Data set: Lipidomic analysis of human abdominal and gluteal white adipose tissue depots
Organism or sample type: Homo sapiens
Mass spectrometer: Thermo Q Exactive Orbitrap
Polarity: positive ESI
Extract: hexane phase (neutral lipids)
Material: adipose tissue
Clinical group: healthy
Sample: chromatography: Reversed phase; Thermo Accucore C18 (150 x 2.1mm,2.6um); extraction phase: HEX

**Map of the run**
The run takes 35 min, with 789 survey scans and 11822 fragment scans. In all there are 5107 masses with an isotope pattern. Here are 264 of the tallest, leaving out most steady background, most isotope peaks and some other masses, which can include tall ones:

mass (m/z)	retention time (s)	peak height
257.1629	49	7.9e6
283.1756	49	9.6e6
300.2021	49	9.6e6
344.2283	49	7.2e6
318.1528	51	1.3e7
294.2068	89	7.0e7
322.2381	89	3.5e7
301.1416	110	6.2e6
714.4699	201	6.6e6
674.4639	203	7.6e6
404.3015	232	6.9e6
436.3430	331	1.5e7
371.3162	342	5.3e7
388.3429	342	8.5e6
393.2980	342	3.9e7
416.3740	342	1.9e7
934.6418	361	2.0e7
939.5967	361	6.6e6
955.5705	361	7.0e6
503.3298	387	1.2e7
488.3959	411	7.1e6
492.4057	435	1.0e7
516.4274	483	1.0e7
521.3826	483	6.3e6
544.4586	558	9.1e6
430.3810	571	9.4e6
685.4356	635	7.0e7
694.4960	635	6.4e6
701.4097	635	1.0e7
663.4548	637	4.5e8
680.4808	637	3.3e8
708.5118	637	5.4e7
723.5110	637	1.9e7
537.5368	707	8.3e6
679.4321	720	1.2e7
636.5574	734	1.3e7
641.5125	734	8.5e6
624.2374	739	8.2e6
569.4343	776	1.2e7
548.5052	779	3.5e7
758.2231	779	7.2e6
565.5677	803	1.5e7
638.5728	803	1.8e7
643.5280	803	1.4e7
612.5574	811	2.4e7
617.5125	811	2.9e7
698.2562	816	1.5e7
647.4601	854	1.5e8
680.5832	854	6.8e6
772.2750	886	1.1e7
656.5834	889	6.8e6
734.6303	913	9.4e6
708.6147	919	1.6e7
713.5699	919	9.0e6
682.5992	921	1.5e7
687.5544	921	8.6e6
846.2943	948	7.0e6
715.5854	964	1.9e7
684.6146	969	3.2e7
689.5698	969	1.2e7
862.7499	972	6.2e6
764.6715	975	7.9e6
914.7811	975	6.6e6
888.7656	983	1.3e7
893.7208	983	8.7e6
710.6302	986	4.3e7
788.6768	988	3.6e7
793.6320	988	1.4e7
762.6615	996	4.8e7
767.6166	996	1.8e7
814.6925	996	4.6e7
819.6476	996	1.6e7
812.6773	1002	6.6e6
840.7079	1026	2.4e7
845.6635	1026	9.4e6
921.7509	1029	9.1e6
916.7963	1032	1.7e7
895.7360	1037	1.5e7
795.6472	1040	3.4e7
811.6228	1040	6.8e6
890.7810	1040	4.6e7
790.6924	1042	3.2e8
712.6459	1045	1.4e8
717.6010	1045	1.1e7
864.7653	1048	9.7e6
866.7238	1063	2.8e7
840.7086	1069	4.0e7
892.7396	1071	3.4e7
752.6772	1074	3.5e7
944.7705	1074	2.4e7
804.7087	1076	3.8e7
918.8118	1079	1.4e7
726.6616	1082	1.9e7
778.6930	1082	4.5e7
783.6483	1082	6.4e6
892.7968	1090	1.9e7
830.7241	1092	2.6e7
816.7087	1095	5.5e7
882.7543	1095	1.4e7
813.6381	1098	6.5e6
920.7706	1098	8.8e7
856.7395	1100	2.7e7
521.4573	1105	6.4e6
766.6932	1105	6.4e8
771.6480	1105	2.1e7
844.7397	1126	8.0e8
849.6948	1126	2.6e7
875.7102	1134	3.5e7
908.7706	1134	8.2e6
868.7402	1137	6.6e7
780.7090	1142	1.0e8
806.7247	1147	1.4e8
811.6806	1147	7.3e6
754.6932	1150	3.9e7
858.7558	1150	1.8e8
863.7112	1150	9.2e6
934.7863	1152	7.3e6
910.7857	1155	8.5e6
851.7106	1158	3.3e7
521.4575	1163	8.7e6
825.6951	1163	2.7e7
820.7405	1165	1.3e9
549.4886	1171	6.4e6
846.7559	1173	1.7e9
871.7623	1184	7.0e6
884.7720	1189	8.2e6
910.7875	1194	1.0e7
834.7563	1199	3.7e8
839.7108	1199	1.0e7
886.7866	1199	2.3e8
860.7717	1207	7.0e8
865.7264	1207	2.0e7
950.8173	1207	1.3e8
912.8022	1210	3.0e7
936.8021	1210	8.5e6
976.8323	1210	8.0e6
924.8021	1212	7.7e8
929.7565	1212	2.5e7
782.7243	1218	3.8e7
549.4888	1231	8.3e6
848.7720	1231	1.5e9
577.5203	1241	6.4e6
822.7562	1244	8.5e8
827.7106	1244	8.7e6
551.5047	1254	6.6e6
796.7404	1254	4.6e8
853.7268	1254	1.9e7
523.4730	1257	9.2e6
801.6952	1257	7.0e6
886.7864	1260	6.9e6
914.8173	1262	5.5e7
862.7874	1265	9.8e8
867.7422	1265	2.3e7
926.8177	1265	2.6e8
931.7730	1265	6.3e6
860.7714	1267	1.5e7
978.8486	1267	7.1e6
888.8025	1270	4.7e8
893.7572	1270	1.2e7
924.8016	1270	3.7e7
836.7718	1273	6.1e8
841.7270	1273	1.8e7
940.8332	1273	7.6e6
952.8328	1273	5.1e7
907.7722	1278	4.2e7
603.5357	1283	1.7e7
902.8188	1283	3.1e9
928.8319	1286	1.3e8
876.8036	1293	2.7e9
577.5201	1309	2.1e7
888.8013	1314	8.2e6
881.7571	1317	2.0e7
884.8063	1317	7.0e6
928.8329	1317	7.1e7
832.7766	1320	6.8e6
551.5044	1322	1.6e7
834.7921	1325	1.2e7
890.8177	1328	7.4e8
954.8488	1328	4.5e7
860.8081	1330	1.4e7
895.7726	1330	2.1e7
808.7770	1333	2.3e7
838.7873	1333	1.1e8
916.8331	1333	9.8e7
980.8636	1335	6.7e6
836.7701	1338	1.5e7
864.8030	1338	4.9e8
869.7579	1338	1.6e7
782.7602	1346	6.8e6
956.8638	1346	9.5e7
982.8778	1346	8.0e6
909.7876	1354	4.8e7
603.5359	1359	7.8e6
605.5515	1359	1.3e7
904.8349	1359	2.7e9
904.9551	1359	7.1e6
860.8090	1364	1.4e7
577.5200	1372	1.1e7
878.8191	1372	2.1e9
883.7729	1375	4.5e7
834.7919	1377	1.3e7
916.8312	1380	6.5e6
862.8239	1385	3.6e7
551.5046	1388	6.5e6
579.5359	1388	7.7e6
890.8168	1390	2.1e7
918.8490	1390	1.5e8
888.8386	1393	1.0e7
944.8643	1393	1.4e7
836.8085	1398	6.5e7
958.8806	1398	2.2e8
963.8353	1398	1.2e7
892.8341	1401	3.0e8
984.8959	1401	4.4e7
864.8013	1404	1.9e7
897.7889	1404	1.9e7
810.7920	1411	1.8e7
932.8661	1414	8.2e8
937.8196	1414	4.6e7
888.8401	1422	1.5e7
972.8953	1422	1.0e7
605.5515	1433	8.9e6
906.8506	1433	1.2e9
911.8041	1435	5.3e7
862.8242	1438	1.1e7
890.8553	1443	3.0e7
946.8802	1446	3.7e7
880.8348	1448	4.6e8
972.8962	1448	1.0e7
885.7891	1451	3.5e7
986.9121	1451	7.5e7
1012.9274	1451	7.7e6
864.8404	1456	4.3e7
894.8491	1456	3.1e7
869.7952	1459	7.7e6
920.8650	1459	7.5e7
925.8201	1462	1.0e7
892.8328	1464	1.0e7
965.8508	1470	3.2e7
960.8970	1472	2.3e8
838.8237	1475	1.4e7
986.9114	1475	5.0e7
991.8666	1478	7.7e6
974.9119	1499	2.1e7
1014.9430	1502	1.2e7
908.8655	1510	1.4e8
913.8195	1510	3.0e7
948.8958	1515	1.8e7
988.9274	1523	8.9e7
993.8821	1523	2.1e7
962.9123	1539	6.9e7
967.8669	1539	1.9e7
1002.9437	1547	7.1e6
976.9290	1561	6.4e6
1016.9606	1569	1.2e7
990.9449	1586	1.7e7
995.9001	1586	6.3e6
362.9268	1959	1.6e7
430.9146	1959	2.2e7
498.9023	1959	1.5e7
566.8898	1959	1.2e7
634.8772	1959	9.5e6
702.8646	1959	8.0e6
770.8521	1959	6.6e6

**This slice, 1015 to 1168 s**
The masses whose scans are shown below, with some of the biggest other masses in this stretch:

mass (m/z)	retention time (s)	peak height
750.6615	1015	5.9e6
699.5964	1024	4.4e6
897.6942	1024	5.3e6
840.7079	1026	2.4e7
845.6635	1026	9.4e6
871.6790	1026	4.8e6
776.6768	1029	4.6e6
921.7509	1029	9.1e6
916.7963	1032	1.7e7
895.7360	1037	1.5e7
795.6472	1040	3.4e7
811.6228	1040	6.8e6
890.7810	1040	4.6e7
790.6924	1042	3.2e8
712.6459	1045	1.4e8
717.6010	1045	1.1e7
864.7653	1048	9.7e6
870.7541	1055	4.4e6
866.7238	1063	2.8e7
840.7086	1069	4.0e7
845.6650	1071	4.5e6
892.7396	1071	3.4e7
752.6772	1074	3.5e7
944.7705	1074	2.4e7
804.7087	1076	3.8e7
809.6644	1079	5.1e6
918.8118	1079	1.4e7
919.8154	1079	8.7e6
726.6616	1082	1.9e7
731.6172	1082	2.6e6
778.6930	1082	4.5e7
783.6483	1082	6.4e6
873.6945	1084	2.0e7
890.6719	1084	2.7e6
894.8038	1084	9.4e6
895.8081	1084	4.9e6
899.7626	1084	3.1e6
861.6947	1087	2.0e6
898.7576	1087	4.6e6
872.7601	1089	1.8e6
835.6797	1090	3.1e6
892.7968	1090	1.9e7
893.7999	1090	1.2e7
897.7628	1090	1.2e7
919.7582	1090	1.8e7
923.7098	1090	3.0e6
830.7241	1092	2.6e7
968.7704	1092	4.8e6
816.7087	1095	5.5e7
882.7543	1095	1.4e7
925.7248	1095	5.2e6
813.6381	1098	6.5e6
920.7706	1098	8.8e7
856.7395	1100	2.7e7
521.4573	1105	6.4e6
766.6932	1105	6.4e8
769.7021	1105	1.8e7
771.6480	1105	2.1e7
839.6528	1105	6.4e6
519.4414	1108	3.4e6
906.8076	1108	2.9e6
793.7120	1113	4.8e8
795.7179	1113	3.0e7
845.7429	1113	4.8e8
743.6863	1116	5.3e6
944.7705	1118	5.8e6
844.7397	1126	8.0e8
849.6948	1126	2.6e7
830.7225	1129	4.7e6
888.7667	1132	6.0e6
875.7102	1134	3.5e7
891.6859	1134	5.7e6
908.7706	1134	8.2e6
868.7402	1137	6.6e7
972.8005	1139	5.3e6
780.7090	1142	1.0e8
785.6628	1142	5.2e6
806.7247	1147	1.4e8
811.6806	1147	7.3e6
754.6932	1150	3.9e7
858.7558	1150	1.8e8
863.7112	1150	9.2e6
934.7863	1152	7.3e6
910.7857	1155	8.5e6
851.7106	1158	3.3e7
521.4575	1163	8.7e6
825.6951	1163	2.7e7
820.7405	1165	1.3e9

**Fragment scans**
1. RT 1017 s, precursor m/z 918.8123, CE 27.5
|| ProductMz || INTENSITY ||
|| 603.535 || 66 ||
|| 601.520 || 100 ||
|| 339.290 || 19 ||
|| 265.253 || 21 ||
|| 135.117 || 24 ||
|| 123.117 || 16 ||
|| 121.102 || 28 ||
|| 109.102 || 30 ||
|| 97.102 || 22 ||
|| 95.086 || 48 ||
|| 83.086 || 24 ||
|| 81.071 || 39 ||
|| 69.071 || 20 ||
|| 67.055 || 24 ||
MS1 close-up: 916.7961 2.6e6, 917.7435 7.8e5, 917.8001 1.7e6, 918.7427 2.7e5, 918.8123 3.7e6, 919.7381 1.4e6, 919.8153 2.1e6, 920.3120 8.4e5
Tentative composition C57H108NO7+.
Peak assignments:
m/z 67.055 C5H7+
m/z 69.071 C5H9+
m/z 81.071 C6H9+
m/z 83.086 C6H11+
m/z 95.086 C7H11+
m/z 97.102 C7H13+
m/z 109.102 C8H13+
m/z 265.253 C18H33O+
m/z 339.290 C21H39O3+
m/z 601.520 C39H69O4+
m/z 603.535 C39H71O4+

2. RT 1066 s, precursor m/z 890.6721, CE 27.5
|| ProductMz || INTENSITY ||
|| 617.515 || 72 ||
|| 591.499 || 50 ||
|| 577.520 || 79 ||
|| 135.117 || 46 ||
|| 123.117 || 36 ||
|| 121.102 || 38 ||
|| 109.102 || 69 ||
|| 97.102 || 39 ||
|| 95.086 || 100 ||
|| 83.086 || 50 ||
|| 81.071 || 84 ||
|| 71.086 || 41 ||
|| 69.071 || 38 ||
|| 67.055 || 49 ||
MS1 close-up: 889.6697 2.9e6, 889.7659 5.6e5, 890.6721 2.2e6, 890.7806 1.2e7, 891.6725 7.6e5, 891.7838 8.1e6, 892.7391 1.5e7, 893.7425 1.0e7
Fragments with one fitting formula: 109.102 C8H13+, 97.102 C7H13+, 95.086 C7H11+, 83.086 C6H11+, 81.071 C6H9+, 71.086 C5H11+, 69.071 C5H9+, 67.055 C5H7+. Formula: undetermined. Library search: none. The spectrum may be mixed.

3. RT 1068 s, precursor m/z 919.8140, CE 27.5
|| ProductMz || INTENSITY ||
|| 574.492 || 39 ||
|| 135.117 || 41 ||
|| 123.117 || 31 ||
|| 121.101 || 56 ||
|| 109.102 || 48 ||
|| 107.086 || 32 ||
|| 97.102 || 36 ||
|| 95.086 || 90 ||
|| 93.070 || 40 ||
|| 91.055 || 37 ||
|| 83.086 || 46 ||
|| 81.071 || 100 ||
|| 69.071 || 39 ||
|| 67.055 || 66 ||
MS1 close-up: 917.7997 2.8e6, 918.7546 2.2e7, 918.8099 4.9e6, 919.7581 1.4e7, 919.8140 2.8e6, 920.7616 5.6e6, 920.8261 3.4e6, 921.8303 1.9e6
Tentative composition C57H108NO7+. The spectrum may be mixed.

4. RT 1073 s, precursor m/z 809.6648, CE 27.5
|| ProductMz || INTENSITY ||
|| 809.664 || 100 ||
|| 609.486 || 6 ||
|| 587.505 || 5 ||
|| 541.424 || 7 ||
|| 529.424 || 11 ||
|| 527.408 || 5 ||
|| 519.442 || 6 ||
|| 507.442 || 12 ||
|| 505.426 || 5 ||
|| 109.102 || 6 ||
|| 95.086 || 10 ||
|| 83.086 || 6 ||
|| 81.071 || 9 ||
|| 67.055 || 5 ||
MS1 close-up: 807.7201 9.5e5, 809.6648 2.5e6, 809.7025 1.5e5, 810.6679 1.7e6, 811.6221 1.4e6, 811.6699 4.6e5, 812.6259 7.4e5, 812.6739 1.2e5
Tentative composition C50H90NaO6+.
Peak assignments:
m/z 67.055 C5H7+
m/z 81.071 C6H9+
m/z 83.086 C6H11+
m/z 95.086 C7H11+
m/z 109.102 C8H13+
m/z 527.408 C32H56NaO4+
m/z 529.424 C32H58NaO4+
m/z 541.424 C33H58NaO4+
m/z 809.664 precursor

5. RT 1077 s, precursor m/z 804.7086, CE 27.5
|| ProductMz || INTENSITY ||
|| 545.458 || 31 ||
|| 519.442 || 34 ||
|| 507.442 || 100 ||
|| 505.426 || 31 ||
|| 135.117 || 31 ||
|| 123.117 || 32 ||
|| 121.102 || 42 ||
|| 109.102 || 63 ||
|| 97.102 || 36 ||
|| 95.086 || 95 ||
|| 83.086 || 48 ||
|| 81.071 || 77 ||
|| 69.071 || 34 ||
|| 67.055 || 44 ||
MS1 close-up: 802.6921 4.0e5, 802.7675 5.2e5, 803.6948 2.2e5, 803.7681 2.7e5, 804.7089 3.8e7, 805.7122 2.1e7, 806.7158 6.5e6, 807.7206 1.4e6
triacylglycerol; TG 47:3; C50H90O6; [M+NH4]+.
Peak assignments:
m/z 67.055 C5H7+
m/z 69.071 C5H9+
m/z 81.071 C6H9+
m/z 83.086 C6H11+
m/z 95.086 C7H11+
m/z 97.102 C7H13+
m/z 109.102 C8H13+
m/z 505.426 C32H57O4+
m/z 507.442 C32H59O4+
m/z 519.442 C33H59O4+
m/z 545.458 C35H61O4+

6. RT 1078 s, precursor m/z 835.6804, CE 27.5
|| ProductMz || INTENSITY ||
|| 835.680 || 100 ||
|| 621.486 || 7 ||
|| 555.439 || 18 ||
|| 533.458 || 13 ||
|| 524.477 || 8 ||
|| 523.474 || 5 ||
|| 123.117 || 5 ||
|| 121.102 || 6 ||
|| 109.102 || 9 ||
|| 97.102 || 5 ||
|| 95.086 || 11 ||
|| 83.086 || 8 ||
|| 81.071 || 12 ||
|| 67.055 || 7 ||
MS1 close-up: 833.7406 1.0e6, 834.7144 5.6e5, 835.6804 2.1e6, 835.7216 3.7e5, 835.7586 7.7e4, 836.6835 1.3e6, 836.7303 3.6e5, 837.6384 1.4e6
Likely formula C52H92O6 ([M+Na]+, ion C52H92NaO6+). Confidence 0.92. Class: Glycerolipids.
Peak assignments:
m/z 67.055 C5H7+
m/z 81.071 C6H9+
m/z 83.086 C6H11+
m/z 95.086 C7H11+
m/z 97.102 C7H13+
m/z 109.102 C8H13+
m/z 555.439 C34H60NaO4+
m/z 621.486 C39H66NaO4+
m/z 835.680 precursor

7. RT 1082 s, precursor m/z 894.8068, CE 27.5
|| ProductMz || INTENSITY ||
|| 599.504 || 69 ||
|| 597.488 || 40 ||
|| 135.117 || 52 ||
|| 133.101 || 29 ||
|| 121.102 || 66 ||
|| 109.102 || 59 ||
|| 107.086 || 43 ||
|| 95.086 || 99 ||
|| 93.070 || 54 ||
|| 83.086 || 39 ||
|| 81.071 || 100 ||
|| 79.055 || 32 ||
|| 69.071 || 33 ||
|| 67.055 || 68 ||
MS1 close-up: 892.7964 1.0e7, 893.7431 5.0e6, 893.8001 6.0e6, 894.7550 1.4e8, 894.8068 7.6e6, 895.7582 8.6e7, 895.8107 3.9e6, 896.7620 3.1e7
Tentative composition C55H106NO7+. The selected precursor is its M+2 isotope peak. Confidence 0.74. The spectrum may be mixed.

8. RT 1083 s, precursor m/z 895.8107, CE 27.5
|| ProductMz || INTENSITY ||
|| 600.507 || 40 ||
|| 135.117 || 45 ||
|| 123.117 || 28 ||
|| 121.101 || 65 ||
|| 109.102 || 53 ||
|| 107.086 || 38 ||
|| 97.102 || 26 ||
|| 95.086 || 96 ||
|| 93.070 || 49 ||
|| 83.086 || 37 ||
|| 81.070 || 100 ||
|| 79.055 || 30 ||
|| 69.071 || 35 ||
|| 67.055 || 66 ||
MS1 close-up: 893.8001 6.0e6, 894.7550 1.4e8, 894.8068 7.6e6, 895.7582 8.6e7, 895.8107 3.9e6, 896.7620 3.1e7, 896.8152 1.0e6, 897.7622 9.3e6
Fragments with one fitting formula: 109.102 C8H13+, 107.086 C8H11+, 97.102 C7H13+, 95.086 C7H11+, 93.070 C7H9+, 83.086 C6H11+, 81.070 C6H9+, 79.055 C6H7+, 69.071 C5H9+, 67.055 C5H7+. Formula: undetermined. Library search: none. The spectrum may be mixed.

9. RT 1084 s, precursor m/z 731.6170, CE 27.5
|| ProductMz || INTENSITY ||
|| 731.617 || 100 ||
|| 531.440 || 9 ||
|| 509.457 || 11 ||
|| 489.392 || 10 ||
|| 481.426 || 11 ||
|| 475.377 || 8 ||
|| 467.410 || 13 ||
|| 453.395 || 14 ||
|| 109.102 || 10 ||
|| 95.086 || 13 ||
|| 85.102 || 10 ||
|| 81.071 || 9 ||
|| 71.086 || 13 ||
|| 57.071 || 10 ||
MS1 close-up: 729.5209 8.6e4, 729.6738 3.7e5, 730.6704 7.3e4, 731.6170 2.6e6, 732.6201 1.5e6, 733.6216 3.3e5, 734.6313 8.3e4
Tentative composition C44H84NaO6+.
Peak assignments:
m/z 57.071 C4H9+
m/z 71.086 C5H11+
m/z 81.071 C6H9+
m/z 85.102 C6H13+
m/z 95.086 C7H11+
m/z 109.102 C8H13+
m/z 475.377 C28H52NaO4+
m/z 489.392 C29H54NaO4+
m/z 531.440 C32H60NaO4+
m/z 731.617 precursor

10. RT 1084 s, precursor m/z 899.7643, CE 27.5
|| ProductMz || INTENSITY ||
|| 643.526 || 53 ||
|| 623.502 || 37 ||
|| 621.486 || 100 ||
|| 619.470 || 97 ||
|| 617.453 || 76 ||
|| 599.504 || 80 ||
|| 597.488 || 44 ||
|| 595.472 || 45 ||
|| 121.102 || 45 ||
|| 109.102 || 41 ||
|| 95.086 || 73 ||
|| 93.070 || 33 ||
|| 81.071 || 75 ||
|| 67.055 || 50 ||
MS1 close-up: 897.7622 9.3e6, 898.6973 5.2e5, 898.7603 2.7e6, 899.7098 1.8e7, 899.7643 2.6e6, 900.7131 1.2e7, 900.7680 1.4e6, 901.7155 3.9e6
Fragments with one fitting formula: 109.102 C8H13+, 95.086 C7H11+, 93.070 C7H9+, 81.071 C6H9+, 67.055 C5H7+. Formula: undetermined. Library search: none. The spectrum may be mixed.

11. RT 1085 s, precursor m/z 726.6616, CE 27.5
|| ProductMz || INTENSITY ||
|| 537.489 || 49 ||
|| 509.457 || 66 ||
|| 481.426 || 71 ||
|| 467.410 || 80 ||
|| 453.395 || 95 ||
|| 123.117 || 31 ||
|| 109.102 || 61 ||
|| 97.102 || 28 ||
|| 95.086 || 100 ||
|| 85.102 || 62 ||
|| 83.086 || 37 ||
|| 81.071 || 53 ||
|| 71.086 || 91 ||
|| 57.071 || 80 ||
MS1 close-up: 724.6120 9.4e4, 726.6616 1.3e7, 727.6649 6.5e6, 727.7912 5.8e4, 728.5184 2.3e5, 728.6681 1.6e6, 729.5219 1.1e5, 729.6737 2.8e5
Level 3: TG 41:0 | C44H84O6 | [M+NH4]+. Sum composition; the individual chains are not resolved.
Peak assignments:
m/z 57.071 C4H9+
m/z 71.086 C5H11+
m/z 81.071 C6H9+
m/z 83.086 C6H11+
m/z 85.102 C6H13+
m/z 95.086 C7H11+
m/z 97.102 C7H13+
m/z 109.102 C8H13+
m/z 453.395 C28H53O4+
m/z 467.410 C29H55O4+
m/z 481.426 C30H57O4+
m/z 509.457 C32H61O4+
m/z 537.489 C34H65O4+ (C10H23NO2 lost)

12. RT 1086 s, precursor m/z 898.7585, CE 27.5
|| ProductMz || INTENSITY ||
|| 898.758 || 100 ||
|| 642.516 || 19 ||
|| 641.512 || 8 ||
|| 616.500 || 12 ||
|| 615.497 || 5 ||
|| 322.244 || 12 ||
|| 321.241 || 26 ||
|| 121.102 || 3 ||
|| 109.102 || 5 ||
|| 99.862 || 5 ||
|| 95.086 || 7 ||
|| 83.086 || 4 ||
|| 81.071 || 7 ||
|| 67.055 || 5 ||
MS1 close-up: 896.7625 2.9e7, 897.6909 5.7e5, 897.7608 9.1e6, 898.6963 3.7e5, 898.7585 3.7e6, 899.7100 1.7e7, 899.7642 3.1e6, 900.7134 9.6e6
Tentative composition C55H102NaO7+.

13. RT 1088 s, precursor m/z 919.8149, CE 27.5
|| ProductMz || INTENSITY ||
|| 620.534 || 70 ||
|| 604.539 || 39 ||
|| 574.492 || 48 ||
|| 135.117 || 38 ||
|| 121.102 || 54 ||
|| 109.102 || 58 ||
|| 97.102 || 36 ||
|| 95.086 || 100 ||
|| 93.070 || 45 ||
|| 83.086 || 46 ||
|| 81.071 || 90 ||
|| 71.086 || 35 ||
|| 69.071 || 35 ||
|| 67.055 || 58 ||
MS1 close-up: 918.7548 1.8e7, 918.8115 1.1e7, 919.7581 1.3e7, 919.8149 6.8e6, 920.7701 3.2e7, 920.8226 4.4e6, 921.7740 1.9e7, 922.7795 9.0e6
Tentative composition C57H108NO7+. The spectrum may be mixed.

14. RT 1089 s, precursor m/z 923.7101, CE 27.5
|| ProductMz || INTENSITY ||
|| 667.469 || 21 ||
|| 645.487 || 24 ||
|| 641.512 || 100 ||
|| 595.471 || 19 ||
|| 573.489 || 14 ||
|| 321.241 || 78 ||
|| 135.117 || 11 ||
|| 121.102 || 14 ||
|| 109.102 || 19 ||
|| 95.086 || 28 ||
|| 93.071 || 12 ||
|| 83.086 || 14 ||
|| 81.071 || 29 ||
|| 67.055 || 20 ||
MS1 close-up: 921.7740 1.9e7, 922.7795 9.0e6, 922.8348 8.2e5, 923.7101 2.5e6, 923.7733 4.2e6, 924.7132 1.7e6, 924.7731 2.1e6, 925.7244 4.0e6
Tentative composition C59H96NaO6+. The spectrum may be mixed.
Peak assignments:
m/z 67.055 C5H7+
m/z 81.071 C6H9+
m/z 83.086 C6H11+
m/z 93.071 C7H9+
m/z 95.086 C7H11+
m/z 109.102 C8H13+
m/z 321.241 C18H34NaO3+
m/z 595.471 C37H64NaO4+
m/z 641.512 C39H70NaO5+
m/z 645.487 C41H66NaO4+

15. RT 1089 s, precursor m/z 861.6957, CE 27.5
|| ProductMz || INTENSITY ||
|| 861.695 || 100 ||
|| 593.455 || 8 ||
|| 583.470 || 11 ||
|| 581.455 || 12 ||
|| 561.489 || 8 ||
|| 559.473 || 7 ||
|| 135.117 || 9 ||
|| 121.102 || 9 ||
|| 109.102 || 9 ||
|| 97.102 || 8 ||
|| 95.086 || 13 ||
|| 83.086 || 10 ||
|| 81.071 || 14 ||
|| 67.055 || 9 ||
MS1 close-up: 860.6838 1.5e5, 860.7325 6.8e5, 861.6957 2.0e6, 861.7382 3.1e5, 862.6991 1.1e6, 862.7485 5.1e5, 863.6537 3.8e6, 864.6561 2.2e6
Likely formula C54H94O6 ([M+Na]+, ion C54H94NaO6+). Confidence 0.80. Class: Glycerolipids.
Peak assignments:
m/z 67.055 C5H7+
m/z 81.071 C6H9+
m/z 83.086 C6H11+
m/z 95.086 C7H11+
m/z 97.102 C7H13+
m/z 109.102 C8H13+
m/z 581.455 C36H62NaO4+
m/z 583.470 C36H64NaO4+
m/z 593.455 C37H62NaO4+
m/z 861.695 precursor

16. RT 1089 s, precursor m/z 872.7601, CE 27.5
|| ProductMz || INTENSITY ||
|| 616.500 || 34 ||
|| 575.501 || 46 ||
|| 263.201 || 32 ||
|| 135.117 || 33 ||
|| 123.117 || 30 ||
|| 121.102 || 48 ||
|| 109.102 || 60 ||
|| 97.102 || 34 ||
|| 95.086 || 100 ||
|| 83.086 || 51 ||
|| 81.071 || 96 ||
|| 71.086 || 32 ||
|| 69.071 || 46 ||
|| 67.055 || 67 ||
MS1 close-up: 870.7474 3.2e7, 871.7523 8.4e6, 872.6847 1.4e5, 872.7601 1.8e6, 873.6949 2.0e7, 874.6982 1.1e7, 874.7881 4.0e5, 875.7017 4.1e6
Fragments with one fitting formula: 109.102 C8H13+, 97.102 C7H13+, 95.086 C7H11+, 83.086 C6H11+, 81.071 C6H9+, 71.086 C5H11+, 69.071 C5H9+, 67.055 C5H7+. Formula: undetermined. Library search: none.

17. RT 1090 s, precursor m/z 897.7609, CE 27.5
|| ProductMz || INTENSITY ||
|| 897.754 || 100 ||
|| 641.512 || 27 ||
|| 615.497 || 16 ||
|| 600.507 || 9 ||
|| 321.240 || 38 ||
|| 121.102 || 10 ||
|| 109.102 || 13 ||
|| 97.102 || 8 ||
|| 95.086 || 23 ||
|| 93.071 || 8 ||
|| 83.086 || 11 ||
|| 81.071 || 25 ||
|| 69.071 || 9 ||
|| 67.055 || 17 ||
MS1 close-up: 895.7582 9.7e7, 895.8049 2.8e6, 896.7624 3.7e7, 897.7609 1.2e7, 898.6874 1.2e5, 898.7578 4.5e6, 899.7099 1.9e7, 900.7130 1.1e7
Fragments with one fitting formula: 109.102 C8H13+, 97.102 C7H13+, 95.086 C7H11+, 93.071 C7H9+, 83.086 C6H11+, 81.071 C6H9+, 69.071 C5H9+, 67.055 C5H7+. Formula: undetermined. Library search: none.

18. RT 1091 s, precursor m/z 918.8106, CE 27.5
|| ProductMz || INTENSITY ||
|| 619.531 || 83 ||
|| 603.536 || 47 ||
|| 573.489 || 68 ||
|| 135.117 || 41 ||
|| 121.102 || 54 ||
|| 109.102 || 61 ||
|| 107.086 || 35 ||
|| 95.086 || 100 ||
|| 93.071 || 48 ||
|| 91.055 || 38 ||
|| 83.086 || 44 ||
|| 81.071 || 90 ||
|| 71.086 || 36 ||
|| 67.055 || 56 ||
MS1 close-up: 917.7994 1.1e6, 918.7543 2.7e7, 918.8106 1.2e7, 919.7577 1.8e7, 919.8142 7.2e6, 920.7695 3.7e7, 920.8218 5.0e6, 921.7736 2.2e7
Tentative composition C57H108NO7+. The spectrum may be mixed.
Peak assignments:
m/z 67.055 C5H7+
m/z 71.086 C5H11+
m/z 81.071 C6H9+
m/z 83.086 C6H11+
m/z 91.055 C7H7+
m/z 93.071 C7H9+
m/z 95.086 C7H11+
m/z 107.086 C8H11+
m/z 109.102 C8H13+
m/z 573.489 C37H65O4+
m/z 603.536 C39H71O4+
m/z 619.531 C39H71O5+

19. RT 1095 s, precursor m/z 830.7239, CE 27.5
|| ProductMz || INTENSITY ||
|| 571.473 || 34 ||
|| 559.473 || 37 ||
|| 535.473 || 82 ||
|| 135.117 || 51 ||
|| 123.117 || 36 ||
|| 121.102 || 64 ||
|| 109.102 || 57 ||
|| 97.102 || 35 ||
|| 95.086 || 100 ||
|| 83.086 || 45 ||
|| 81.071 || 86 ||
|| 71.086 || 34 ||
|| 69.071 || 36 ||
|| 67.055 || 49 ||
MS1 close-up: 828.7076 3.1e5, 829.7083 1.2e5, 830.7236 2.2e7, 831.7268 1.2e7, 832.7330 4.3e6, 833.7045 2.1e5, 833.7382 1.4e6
This mass peaks at the same time as that of scan 6, and the two masses fit one molecule, C52H92O6, as [M+Na]+ there and [M+NH4]+ here. triacylglycerol; TG 49:4; C52H92O6; [M+NH4]+. Sum composition; the individual chains are not resolved.
Peak assignments:
m/z 67.055 C5H7+
m/z 69.071 C5H9+
m/z 71.086 C5H11+
m/z 81.071 C6H9+
m/z 83.086 C6H11+
m/z 95.086 C7H11+
m/z 97.102 C7H13+
m/z 109.102 C8H13+
m/z 535.473 C34H63O4+
m/z 559.473 C36H63O4+
m/z 571.473 C37H63O4+

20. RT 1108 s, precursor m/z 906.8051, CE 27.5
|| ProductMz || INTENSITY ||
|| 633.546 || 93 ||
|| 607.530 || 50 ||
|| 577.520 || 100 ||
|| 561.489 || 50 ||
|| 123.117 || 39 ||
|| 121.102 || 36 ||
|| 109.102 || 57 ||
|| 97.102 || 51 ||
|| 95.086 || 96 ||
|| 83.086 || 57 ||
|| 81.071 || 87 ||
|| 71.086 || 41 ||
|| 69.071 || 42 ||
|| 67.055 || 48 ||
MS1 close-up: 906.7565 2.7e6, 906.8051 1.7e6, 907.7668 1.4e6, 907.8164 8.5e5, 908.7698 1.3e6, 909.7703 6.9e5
Tentative composition C56H106NO7+. The spectrum may be mixed.

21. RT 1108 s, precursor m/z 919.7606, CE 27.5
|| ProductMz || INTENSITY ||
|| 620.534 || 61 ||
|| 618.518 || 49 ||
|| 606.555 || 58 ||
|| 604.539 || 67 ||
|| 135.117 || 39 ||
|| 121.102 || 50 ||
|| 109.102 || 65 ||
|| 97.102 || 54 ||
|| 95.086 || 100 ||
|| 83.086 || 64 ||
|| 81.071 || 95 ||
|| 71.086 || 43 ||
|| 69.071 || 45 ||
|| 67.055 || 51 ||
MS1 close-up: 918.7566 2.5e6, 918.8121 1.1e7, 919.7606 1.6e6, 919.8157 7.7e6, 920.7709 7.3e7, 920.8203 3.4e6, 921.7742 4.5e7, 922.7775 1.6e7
Tentative composition C59H100NO6+. The spectrum may be mixed.

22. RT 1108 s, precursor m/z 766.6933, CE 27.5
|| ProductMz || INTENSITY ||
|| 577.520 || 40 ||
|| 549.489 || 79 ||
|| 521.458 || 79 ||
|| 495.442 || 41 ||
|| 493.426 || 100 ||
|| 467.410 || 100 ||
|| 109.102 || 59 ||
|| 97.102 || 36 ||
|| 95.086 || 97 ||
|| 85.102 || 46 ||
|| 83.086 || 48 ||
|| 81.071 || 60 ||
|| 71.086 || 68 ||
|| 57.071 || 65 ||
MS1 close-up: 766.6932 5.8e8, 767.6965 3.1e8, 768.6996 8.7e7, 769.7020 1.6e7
Level 3: TG 44:1 | C47H88O6 | [M+NH4]+.
Peak assignments:
m/z 57.071 C4H9+
m/z 71.086 C5H11+
m/z 81.071 C6H9+
m/z 83.086 C6H11+
m/z 85.102 C6H13+
m/z 95.086 C7H11+
m/z 97.102 C7H13+
m/z 109.102 C8H13+
m/z 467.410 C29H55O4+
m/z 493.426 C31H57O4+
m/z 495.442 C31H59O4+
m/z 521.458 C33H61O4+
m/z 549.489 C35H65O4+
m/z 577.520 C37H69O4+ (C10H23NO2 lost)

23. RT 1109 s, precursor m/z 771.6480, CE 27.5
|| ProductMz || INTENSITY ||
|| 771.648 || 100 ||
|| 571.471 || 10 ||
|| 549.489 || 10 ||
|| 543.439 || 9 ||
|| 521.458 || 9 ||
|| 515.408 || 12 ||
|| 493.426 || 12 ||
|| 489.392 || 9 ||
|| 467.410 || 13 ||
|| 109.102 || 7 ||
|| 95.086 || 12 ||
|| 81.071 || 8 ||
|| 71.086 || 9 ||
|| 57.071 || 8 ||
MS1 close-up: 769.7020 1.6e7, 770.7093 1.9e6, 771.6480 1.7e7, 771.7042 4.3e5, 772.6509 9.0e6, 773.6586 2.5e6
Appears at about the same time as scan 22, and the two masses fit one molecule, C47H88O6, as [M+NH4]+ there and [M+Na]+ here. The ion is then C47H88NaO6+.
Peak assignments:
m/z 57.071 C4H9+
m/z 71.086 C5H11+
m/z 81.071 C6H9+
m/z 95.086 C7H11+
m/z 109.102 C8H13+
m/z 489.392 C29H54NaO4+
m/z 515.408 C31H56NaO4+
m/z 543.439 C33H60NaO4+
m/z 571.471 C35H64NaO4+
m/z 771.648 precursor

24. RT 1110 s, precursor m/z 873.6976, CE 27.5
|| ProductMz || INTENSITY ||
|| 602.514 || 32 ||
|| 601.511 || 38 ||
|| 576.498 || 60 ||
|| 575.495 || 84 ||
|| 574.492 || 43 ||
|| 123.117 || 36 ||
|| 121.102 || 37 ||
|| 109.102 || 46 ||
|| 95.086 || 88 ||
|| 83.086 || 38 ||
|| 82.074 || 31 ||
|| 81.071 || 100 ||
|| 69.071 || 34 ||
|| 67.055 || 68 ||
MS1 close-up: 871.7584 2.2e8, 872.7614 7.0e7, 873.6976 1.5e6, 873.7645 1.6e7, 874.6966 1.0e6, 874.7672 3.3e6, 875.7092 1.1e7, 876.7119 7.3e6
Tentative composition C55H94NaO6+. The spectrum may be mixed.
Peak assignments:
m/z 67.055 C5H7+
m/z 69.071 C5H9+
m/z 81.071 C6H9+
m/z 83.086 C6H11+
m/z 95.086 C7H11+
m/z 109.102 C8H13+

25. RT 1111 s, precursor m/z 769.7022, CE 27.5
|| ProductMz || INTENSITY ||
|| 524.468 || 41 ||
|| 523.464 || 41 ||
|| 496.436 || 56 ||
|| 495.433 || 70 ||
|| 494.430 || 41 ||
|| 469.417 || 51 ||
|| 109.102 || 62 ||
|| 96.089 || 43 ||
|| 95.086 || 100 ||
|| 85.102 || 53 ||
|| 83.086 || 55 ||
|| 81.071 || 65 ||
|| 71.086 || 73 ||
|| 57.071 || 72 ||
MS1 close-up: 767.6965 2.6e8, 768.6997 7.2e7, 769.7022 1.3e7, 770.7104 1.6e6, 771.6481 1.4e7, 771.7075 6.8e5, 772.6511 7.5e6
Tentative composition C46H93N2O6+. This ion alone may not settle the call. Confidence 0.86.
Peak assignments:
m/z 57.071 C4H9+
m/z 71.086 C5H11+
m/z 81.071 C6H9+
m/z 83.086 C6H11+
m/z 85.102 C6H13+
m/z 95.086 C7H11+
m/z 109.102 C8H13+
m/z 524.468 C32H62NO4+

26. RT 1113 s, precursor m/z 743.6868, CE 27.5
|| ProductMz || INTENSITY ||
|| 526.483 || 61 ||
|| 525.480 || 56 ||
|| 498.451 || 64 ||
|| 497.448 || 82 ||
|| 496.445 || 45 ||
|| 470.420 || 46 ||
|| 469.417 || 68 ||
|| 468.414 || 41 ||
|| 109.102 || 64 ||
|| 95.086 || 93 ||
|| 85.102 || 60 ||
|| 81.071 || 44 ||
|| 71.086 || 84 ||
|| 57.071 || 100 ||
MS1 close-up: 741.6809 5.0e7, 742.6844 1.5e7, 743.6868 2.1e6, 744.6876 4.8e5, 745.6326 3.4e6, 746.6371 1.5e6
Fragments with one fitting formula: 109.102 C8H13+, 95.086 C7H11+, 85.102 C6H13+, 81.071 C6H9+, 71.086 C5H11+. Formula: undetermined. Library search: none.

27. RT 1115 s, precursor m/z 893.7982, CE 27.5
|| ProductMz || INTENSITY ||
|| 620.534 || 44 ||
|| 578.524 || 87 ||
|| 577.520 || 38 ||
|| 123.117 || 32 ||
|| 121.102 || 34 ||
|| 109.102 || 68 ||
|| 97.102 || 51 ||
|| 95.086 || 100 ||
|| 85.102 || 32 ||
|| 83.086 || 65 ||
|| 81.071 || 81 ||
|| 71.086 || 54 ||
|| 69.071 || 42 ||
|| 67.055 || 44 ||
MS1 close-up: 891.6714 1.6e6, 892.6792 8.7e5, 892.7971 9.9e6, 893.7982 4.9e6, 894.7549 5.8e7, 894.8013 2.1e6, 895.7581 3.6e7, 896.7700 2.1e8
Tentative composition C55H106NO7+.

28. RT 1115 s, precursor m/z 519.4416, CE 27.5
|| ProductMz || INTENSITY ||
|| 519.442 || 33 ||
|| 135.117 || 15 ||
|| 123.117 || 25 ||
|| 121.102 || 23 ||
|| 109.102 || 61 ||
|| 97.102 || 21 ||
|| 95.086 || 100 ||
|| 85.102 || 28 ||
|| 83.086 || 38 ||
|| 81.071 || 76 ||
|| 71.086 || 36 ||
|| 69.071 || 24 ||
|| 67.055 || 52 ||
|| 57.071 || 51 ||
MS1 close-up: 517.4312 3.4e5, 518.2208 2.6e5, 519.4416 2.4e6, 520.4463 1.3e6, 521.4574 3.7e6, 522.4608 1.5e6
Tentative composition C33H59O4+. Confidence 0.76. Class: Glycerolipids.
Peak assignments:
m/z 57.071 C4H9+
m/z 67.055 C5H7+
m/z 69.071 C5H9+
m/z 71.086 C5H11+
m/z 81.071 C6H9+
m/z 83.086 C6H11+
m/z 85.102 C6H13+
m/z 95.086 C7H11+
m/z 97.102 C7H13+
m/z 109.102 C8H13+
m/z 519.442 precursor

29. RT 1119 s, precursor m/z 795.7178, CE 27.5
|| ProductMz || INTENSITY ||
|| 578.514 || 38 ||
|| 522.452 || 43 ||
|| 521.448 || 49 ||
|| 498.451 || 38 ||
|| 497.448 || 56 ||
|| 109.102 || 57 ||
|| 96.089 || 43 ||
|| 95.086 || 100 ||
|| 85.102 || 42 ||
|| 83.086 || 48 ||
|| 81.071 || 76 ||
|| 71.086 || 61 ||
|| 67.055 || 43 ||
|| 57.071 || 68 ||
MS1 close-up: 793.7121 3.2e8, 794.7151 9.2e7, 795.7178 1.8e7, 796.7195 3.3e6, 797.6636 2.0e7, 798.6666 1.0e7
Tentative composition C48H95N2O6+. This ion alone may not settle the call. Confidence 0.89.
Peak assignments:
m/z 57.071 C4H9+
m/z 67.055 C5H7+
m/z 71.086 C5H11+
m/z 81.071 C6H9+
m/z 83.086 C6H11+
m/z 85.102 C6H13+
m/z 95.086 C7H11+
m/z 109.102 C8H13+

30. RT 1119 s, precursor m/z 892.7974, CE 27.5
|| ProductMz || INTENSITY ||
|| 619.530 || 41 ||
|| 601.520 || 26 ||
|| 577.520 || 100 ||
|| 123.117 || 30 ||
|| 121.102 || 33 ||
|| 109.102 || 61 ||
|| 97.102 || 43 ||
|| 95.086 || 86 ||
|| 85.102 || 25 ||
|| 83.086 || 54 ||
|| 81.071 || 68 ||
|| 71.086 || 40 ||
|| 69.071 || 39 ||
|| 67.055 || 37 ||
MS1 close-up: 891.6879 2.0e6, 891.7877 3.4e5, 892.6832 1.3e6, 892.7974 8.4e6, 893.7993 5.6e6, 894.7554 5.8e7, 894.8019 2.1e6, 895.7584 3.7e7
The ion is C55H106NO7+. This scan alone may not settle the call. Confidence 0.92.
Peak assignments:
m/z 67.055 C5H7+
m/z 69.071 C5H9+
m/z 71.086 C5H11+
m/z 81.071 C6H9+
m/z 83.086 C6H11+
m/z 85.102 C6H13+
m/z 95.086 C7H11+
m/z 97.102 C7H13+
m/z 109.102 C8H13+
m/z 577.520 C37H69O4+

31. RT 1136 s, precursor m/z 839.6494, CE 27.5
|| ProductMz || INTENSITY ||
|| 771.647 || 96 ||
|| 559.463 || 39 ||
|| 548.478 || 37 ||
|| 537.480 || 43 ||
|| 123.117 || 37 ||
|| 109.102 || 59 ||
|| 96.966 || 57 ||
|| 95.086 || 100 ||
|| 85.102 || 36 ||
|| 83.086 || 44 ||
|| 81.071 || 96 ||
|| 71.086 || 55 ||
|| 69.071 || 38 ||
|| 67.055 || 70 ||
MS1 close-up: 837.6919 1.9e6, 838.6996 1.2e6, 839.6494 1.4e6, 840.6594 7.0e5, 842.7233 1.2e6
Fragments with one fitting formula: 109.102 C8H13+, 95.086 C7H11+, 85.102 C6H13+, 83.086 C6H11+, 81.071 C6H9+, 71.086 C5H11+, 69.071 C5H9+, 67.055 C5H7+. Formula: undetermined. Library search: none.

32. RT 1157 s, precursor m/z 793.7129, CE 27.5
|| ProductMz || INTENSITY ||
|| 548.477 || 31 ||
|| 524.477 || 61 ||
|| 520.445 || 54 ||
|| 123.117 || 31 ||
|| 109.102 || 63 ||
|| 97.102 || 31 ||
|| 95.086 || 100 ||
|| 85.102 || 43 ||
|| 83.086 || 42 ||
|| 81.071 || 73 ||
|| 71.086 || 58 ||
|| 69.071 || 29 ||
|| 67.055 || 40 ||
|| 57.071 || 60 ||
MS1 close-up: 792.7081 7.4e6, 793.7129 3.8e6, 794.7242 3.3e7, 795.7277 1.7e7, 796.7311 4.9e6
Tentative composition C49H94NO6+.

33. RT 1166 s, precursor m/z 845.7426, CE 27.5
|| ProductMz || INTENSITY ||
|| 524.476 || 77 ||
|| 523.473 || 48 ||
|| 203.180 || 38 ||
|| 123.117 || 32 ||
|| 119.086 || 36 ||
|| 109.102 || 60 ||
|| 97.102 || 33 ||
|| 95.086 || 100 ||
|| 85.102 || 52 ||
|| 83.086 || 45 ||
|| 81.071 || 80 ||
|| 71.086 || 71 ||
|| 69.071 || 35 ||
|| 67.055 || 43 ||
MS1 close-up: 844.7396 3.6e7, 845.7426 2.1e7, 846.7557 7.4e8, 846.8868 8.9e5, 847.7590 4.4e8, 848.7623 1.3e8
Tentative composition C53H98NO6+.

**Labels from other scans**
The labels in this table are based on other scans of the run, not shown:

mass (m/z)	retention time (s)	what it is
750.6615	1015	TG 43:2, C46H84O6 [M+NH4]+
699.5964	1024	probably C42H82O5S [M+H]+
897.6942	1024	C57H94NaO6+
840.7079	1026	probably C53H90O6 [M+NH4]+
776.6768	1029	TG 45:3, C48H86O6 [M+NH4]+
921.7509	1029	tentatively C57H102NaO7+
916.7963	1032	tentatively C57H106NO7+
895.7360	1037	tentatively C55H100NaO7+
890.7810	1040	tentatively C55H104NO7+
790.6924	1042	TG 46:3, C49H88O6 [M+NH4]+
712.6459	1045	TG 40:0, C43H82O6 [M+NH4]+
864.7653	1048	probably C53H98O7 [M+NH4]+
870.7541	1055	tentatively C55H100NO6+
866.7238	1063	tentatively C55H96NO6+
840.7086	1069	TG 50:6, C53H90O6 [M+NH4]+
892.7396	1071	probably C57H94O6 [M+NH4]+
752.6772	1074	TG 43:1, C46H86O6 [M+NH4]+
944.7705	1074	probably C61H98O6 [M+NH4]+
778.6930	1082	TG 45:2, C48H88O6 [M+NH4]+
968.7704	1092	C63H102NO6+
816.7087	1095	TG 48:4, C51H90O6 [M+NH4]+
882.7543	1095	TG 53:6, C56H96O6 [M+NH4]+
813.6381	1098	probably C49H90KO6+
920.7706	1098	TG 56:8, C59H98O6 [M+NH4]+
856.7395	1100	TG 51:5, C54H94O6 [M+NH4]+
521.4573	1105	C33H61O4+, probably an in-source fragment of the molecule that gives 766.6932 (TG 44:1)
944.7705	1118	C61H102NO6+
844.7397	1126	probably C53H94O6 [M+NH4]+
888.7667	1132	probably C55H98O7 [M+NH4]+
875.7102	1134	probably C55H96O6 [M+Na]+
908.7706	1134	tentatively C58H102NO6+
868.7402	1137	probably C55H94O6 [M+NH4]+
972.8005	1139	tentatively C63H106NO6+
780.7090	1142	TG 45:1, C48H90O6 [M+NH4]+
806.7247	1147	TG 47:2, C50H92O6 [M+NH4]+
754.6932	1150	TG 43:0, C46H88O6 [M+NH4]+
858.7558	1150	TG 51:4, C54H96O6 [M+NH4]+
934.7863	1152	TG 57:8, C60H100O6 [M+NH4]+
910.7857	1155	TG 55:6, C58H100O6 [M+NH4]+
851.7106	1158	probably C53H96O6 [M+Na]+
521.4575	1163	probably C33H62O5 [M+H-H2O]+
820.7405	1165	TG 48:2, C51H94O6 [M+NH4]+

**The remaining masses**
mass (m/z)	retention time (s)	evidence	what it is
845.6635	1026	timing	probably [M+Na]+ of the molecule that gives 840.7079 (C53H90O6)
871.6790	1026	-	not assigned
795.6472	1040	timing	probably [M+Na]+ of the molecule that gives 790.6924 (TG 46:3)
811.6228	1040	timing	probably [M+K]+ of the molecule that gives 790.6924 (TG 46:3)
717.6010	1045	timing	probably [M+Na]+ of the molecule that gives 712.6459 (TG 40:0)
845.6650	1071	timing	probably [M+Na]+ of the molecule that gives 840.7086 (TG 50:6)
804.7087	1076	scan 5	TG 47:3, C50H90O6 [M+NH4]+
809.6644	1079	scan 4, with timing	probably [M+Na]+ of the molecule that gives 804.7087 (TG 47:3)
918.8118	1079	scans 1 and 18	tentatively C57H108NO7+
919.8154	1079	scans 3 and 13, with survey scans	probably an isotope peak of 918.8118
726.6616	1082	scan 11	TG 41:0, C44H84O6 [M+NH4]+
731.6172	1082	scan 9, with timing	probably [M+Na]+ of the molecule that gives 726.6616 (TG 41:0)
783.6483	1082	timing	probably [M+Na]+ of the molecule that gives 778.6930 (TG 45:2)
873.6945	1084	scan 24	tentatively C55H94NaO6+ (the spectrum may be mixed)
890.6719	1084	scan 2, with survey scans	probably an isotope peak of 889.6690
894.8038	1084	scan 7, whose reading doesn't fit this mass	not assigned
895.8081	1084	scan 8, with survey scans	probably an isotope peak of 894.8038
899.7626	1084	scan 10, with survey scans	probably an isotope peak of 897.7628
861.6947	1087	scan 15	probably C54H94O6 [M+Na]+
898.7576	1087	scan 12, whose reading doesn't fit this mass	not assigned
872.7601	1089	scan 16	not assigned
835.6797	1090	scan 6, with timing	probably [M+Na]+ of the molecule that gives 830.7241 (TG 49:4)
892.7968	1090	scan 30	probably C55H106NO7+
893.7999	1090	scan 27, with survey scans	probably an isotope peak of 892.7968
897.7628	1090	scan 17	not assigned
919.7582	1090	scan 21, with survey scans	probably an isotope peak of 918.7548
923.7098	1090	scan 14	tentatively C59H96NaO6+ (the spectrum may be mixed)
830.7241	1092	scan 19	TG 49:4, C52H92O6 [M+NH4]+
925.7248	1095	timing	probably [M+Na]+ of the molecule that gives 920.7706 (TG 56:8)
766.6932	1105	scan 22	TG 44:1, C47H88O6 [M+NH4]+
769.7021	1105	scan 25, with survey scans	probably an isotope peak of 766.6932, and not the ion that its scan alone suggests
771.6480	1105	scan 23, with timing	probably [M+Na]+ of the molecule that gives 766.6932 (TG 44:1)
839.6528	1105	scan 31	not assigned
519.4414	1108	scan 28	tentatively C33H59O4+
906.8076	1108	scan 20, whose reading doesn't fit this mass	not assigned
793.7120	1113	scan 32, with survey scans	probably an isotope peak of 792.7089
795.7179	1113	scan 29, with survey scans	probably an isotope peak of 792.7089, and not the ion that its scan alone suggests
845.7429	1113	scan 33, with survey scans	probably an isotope peak of 844.7397
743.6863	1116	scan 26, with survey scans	probably an isotope peak of 740.6774
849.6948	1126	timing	probably [M+Na]+ of the molecule that gives 844.7397 (C53H94O6)
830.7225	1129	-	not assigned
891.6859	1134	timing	probably [M+K]+ of the molecule that gives 875.7102 (C55H96O6)
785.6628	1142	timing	probably [M+Na]+ of the molecule that gives 780.7090 (TG 45:1)
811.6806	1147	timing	probably [M+Na]+ of the molecule that gives 806.7247 (TG 47:2)
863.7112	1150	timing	probably [M+Na]+ of the molecule that gives 858.7558 (TG 51:4)
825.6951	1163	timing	probably [M+Na]+ of the molecule that gives 820.7405 (TG 48:2)

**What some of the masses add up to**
- At 1026 s, 2 masses probably come from one molecule, C53H90O6: 840.7079 [M+NH4]+ and 845.6635 [M+Na]+.
- At 1042 s, 3 masses probably come from one molecule, TG 46:3 (C49H88O6): 790.6924 [M+NH4]+, 795.6472 [M+Na]+ and 811.6228 [M+K]+.
- At 1045 s, 2 masses probably come from one molecule, TG 40:0 (C43H82O6): 712.6459 [M+NH4]+ and 717.6010 [M+Na]+.
- At 1069 s, 2 masses probably come from one molecule, TG 50:6 (C53H90O6): 840.7086 [M+NH4]+ and 845.6650 [M+Na]+.
- At 1076 s, 2 masses probably come from one molecule, TG 47:3 (C50H90O6): 804.7087 [M+NH4]+ and 809.6644 [M+Na]+.
- At 1082 s, 2 masses probably come from one molecule, TG 41:0 (C44H84O6): 726.6616 [M+NH4]+ and 731.6172 [M+Na]+.
- At 1082 s, 2 masses probably come from one molecule, TG 45:2 (C48H88O6): 778.6930 [M+NH4]+ and 783.6483 [M+Na]+.
- At 1092 s, 2 masses probably come from one molecule, TG 49:4 (C52H92O6): 830.7241 [M+NH4]+ and 835.6797 [M+Na]+.
- At 1098 s, 2 masses probably come from one molecule, TG 56:8 (C59H98O6): 920.7706 [M+NH4]+ and 925.7248 [M+Na]+.
- At 1105 s, 3 masses probably come from one molecule, TG 44:1 (C47H88O6): 766.6932 [M+NH4]+, 771.6480 [M+Na]+ and 521.4573 fragment.
- At 1126 s, 2 masses probably come from one molecule, C53H94O6: 844.7397 [M+NH4]+ and 849.6948 [M+Na]+.
- At 1134 s, 2 masses probably come from one molecule, C55H96O6: 875.7102 [M+Na]+ and 891.6859 [M+K]+.
- At 1142 s, 2 masses probably come from one molecule, TG 45:1 (C48H90O6): 780.7090 [M+NH4]+ and 785.6628 [M+Na]+.
- At 1147 s, 2 masses probably come from one molecule, TG 47:2 (C50H92O6): 806.7247 [M+NH4]+ and 811.6806 [M+Na]+.
- At 1150 s, 2 masses probably come from one molecule, TG 51:4 (C54H96O6): 858.7558 [M+NH4]+ and 863.7112 [M+Na]+.
- At 1165 s, 2 masses probably come from one molecule, TG 48:2 (C51H94O6): 820.7405 [M+NH4]+ and 825.6951 [M+Na]+.